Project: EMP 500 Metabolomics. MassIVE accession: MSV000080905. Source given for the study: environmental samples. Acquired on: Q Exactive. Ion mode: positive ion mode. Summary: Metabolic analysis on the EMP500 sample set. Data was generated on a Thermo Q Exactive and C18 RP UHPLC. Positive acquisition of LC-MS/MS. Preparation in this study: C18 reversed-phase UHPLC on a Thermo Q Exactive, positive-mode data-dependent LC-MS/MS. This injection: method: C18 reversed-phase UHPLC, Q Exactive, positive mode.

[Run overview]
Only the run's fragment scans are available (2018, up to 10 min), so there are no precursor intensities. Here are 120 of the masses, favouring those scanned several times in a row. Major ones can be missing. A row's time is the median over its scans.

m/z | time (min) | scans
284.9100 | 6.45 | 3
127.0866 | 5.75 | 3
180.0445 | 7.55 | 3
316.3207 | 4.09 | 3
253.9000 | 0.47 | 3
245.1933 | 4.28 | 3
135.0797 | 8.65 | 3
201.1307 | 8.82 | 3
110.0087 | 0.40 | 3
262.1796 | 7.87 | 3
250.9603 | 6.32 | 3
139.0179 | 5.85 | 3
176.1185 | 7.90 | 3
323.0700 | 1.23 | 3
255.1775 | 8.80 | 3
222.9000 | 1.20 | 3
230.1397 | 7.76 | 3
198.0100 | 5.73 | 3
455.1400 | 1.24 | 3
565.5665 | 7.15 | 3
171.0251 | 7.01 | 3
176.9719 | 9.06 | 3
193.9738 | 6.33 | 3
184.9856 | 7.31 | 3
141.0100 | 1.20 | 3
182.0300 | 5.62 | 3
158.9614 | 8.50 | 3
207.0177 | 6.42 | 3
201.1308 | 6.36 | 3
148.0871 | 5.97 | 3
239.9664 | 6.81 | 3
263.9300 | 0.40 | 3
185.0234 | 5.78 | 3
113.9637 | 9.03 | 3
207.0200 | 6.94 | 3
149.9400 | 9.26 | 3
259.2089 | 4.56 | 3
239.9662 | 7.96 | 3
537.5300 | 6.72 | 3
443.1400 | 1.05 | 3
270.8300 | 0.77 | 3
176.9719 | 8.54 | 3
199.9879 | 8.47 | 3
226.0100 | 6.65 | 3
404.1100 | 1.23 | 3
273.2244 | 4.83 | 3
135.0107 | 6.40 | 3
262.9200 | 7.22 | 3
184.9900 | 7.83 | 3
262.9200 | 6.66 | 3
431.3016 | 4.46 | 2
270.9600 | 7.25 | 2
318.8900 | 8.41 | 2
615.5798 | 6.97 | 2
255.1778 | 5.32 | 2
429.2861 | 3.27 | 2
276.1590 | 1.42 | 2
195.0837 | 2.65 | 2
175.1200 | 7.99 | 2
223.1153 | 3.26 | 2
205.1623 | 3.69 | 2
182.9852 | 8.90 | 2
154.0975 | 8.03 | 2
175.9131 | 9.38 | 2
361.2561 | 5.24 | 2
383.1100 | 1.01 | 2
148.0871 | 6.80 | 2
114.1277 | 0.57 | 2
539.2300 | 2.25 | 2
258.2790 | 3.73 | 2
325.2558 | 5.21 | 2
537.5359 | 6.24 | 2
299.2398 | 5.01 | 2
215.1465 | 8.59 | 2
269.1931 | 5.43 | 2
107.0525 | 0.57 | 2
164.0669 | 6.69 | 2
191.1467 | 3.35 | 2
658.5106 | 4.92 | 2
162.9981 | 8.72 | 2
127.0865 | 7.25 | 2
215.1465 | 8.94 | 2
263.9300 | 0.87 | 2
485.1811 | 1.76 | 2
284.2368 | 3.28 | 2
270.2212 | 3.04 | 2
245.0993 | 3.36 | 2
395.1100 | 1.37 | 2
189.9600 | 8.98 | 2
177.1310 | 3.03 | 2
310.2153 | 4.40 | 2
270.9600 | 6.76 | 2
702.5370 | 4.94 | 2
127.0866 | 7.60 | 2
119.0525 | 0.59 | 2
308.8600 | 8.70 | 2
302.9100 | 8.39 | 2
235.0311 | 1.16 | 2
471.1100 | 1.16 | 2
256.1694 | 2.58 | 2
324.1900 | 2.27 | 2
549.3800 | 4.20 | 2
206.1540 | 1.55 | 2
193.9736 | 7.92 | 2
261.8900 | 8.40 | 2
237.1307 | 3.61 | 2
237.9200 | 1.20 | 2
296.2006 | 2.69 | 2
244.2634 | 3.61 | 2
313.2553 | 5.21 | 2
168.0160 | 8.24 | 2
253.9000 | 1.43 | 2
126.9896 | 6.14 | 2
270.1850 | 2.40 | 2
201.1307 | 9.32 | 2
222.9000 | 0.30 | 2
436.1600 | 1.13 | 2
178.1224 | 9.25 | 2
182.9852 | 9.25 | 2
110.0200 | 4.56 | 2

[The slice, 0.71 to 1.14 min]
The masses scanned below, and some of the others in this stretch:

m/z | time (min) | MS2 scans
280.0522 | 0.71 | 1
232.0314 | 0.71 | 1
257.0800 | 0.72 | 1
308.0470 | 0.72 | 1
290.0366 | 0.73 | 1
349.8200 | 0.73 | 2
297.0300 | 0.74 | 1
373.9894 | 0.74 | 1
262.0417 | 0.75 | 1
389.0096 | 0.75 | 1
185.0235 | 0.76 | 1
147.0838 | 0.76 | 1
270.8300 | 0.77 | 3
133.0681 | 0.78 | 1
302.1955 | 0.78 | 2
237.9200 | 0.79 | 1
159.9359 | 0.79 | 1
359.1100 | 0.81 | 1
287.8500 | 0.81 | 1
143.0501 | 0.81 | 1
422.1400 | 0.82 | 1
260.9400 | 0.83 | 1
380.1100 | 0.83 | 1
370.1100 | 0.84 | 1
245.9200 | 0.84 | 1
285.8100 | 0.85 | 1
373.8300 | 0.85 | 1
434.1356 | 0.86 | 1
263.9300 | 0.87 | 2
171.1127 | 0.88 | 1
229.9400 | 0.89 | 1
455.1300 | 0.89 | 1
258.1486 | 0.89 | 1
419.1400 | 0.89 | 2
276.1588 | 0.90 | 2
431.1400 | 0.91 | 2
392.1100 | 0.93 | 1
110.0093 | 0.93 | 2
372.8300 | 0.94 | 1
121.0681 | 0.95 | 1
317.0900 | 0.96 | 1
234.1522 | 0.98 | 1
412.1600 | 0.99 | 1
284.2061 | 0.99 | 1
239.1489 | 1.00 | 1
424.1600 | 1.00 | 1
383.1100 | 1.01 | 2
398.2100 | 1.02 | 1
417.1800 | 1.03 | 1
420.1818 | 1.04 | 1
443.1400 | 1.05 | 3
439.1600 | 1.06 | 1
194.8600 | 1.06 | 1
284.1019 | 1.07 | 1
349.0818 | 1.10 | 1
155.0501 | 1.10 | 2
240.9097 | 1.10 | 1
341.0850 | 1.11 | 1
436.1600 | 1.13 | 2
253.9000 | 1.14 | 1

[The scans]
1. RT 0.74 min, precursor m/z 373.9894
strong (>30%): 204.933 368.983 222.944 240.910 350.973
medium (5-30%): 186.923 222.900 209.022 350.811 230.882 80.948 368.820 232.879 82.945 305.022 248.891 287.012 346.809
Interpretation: Reads as inorganic or metal-containing ion.

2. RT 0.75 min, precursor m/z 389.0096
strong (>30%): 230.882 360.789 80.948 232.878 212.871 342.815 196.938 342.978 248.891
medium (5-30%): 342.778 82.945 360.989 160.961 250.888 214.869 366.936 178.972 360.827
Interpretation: Reads as inorganic or metal-containing ion.

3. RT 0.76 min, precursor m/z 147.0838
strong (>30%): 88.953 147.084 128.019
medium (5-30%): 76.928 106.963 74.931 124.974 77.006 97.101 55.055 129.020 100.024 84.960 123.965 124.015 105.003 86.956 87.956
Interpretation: Ion formula probably C7H15OS+. A better scan would help confirm this. Some main peaks are unassigned, so the spectrum may be mixed.

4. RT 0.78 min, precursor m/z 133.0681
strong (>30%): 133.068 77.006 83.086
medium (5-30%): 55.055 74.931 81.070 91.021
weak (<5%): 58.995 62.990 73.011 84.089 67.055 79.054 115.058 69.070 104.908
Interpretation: Ion formula probably C6H13OS+.
Peak formulas, by exact mass:
  133.068: precursor
  91.021: C3H7OS+
  83.086: C6H11+
  81.070: C6H9+
  77.006: C2H5OS+
  73.011: C3H5S+
  62.990: CH3OS+
  58.995: C2H3S+
  55.055: C4H7+

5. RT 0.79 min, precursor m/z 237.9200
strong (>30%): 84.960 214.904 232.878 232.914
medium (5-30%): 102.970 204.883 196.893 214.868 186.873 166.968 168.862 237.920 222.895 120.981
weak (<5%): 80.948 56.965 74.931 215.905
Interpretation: Reads as inorganic or metal-containing ion.

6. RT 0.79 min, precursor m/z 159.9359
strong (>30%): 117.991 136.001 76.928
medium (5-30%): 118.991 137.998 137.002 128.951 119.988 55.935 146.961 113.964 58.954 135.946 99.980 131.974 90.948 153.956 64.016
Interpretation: Reads as inorganic or metal-containing ion.

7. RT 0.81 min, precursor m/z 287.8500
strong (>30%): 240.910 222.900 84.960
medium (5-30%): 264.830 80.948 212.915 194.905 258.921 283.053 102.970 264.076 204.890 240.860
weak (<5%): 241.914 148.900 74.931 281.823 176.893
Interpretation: Reads as inorganic or metal-containing ion.

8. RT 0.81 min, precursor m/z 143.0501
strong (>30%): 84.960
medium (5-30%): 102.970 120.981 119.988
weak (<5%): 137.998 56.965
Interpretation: Composition C5H12NaOS+; not identified further. This ion alone may not settle the call. Some main peaks are unassigned, so the spectrum may be mixed.

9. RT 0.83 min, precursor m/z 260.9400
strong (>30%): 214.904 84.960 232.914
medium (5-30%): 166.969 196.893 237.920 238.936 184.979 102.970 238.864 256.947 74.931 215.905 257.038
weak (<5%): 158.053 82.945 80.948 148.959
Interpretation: Reads as inorganic or metal-containing ion.

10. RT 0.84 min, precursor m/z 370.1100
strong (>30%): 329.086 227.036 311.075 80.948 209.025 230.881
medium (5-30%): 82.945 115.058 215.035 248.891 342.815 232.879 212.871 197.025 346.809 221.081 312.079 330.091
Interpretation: Ion formula probably C14H21NNaO9+. This ion alone may not settle the call.

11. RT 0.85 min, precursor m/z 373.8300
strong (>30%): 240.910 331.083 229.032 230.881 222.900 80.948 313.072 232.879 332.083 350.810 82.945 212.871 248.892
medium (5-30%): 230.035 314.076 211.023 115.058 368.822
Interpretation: Reads as inorganic or metal-containing ion.

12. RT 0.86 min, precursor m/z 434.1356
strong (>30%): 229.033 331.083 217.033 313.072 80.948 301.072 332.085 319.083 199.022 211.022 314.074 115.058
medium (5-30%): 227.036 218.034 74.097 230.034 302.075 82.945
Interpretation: By mass alone: 74.097 C4H12N+. Tentative formulas, best first: C18H25N3NaO6S+, score 0.15. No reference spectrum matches.

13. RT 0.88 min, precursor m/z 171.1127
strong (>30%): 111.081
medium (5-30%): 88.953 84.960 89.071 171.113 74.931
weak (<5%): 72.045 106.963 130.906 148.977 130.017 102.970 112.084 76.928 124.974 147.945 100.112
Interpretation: C8H15N2O2+; most likely C8H14N2O2 as [M+H]+. No structure assigned.
Peak formulas, by exact mass:
  171.113: precursor
  111.081: C7H11O+
  89.071: C3H9N2O+
  72.045: C3H6NO+

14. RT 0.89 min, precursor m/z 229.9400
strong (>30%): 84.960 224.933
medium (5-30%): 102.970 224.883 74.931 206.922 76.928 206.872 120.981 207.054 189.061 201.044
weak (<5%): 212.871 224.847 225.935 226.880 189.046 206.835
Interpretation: Reads as inorganic or metal-containing ion.

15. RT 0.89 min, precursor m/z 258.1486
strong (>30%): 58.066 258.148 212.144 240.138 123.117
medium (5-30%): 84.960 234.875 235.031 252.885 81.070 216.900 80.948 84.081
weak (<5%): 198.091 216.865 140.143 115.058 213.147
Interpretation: Composition C16H20NO2+; not identified further.
Peak formulas, by exact mass:
  258.148: precursor
  240.138: C16H18NO+
  212.144: C15H18N+
  198.091: C13H12NO+
  123.117: C9H15+
  84.081: C5H10N+
  81.070: C6H9+
  58.066: C3H8N+

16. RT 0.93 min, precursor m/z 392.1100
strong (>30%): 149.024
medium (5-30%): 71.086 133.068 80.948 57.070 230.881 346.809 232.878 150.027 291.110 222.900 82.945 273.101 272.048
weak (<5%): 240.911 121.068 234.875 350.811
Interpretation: By mass alone: 71.086 C5H11+, 57.070 C4H9+. No confident formula. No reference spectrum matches.

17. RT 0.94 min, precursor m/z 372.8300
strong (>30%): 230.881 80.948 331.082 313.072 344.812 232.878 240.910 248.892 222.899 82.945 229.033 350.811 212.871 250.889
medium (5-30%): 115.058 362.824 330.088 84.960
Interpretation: Reads as inorganic or metal-containing ion.

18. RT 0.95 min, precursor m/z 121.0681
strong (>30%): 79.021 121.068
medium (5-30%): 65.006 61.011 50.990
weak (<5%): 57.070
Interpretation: Composition C5H13OS+; not identified further.
Peak formulas, by exact mass:
  121.068: precursor
  79.021: C2H7OS+
  65.006: CH5OS+
  61.011: C2H5S+
  50.990: H3OS+

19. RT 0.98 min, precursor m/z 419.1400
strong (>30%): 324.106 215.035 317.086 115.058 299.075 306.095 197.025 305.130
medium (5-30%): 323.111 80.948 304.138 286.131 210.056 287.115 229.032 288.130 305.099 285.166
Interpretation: No confident formula. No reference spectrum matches.

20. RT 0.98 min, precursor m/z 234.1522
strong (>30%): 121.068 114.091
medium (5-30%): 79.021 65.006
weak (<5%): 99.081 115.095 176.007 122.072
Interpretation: Tentative formulas, best first: C11H24NO2S+, score 0.88. Top candidate: [M+H]+ of C11H23NO2S. Assuming C11H24NO2S+: fragment formulas: 121.068 C5H13OS+, 114.091 C6H12NO+, 79.021 C2H7OS+, 65.006 CH5OS+. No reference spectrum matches.

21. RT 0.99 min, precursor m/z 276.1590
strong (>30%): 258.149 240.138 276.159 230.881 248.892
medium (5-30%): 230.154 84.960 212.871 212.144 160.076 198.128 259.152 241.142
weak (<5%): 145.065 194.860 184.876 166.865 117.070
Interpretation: C16H22NO3+; most likely C16H21NO3 as [M+H]+. No structure assigned.
Peak formulas, by exact mass:
  276.159: precursor
  258.149: C16H20NO2+
  240.138: C16H18NO+
  230.154: C15H20NO+
  212.144: C15H18N+
  198.128: C14H16N+
  160.076: C10H10NO+
  145.065: C10H9O+

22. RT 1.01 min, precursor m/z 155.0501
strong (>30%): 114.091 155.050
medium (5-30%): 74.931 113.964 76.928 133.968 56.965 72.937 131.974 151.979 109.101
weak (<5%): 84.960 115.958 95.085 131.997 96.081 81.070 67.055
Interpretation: Composition C6H12NaOS+; not identified further. This ion alone may not settle the call. Some main peaks are unassigned, so the spectrum may be mixed.

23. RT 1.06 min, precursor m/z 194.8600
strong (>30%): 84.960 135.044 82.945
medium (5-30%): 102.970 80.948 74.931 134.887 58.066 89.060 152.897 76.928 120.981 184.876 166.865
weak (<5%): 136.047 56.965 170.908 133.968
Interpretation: Reads as inorganic or metal-containing ion.

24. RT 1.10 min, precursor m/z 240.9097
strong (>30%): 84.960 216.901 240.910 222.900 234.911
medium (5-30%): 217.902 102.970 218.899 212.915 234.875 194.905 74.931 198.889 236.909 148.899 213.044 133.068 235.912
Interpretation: Reads as inorganic or metal-containing ion.

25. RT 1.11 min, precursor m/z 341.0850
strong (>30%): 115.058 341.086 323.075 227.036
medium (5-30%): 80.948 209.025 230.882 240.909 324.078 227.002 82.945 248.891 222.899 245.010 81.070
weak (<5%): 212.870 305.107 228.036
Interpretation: Neutral losses: H2O to 323.075. By mass alone: 81.070 C6H9+. No confident formula. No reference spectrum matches.

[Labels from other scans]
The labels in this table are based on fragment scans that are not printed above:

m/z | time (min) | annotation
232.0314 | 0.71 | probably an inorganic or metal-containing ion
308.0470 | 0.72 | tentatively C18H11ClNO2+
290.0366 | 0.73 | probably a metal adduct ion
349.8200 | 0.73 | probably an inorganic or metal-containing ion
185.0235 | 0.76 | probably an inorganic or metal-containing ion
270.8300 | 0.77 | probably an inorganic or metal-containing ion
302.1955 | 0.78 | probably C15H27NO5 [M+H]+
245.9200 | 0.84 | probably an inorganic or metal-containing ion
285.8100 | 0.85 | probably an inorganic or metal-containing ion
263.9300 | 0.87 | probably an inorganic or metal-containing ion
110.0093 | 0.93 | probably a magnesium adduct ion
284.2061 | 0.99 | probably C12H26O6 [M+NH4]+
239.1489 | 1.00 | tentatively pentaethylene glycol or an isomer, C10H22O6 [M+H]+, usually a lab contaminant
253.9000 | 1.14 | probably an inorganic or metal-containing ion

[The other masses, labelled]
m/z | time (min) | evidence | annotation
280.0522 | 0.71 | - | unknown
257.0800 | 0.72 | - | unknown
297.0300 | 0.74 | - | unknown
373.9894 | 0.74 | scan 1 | probably an inorganic or metal-containing ion
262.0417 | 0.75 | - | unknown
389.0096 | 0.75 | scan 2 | probably an inorganic or metal-containing ion
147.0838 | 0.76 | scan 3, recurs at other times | tentatively C7H15OS+ (the spectrum may be mixed) (perhaps background, or a peak's tail)
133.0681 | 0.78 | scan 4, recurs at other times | tentatively C6H13OS+ (perhaps background, or a peak's tail)
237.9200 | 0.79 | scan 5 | probably an inorganic or metal-containing ion
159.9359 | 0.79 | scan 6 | probably an inorganic or metal-containing ion
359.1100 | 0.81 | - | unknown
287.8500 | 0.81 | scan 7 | probably an inorganic or metal-containing ion
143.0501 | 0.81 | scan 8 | probably C5H12NaOS+ (the spectrum may be mixed)
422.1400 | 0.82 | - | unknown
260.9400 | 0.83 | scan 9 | probably an inorganic or metal-containing ion
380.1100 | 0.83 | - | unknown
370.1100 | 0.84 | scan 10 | tentatively C14H21NNaO9+
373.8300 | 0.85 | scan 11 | probably an inorganic or metal-containing ion
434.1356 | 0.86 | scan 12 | unknown
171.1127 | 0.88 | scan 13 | probably C8H14N2O2 [M+H]+
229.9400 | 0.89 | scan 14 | probably an inorganic or metal-containing ion
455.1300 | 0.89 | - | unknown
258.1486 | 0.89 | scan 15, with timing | probably [M+H-H2O]+ of the molecule that gives 276.1588 (C16H21NO3)
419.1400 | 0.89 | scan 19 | unknown
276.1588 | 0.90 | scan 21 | probably C16H21NO3 [M+H]+
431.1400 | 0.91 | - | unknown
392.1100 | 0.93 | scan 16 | unknown
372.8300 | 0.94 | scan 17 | probably an inorganic or metal-containing ion
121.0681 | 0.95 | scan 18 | C5H13OS+
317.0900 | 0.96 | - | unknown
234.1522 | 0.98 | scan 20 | unknown
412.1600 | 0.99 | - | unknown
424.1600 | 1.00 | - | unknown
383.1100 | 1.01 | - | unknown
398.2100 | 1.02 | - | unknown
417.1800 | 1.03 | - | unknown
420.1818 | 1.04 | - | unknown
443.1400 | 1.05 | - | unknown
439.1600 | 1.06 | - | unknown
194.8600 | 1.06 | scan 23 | probably an inorganic or metal-containing ion
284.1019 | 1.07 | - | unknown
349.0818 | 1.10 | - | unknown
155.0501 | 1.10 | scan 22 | probably C6H12NaOS+ (the spectrum may be mixed)
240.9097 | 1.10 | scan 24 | probably an inorganic or metal-containing ion
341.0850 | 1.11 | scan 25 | unknown
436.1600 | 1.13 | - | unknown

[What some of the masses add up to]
- At 0.90 min, 2 masses probably come from one molecule, C16H21NO3: 276.1588 [M+H]+ and 258.1486 [M+H-H2O]+.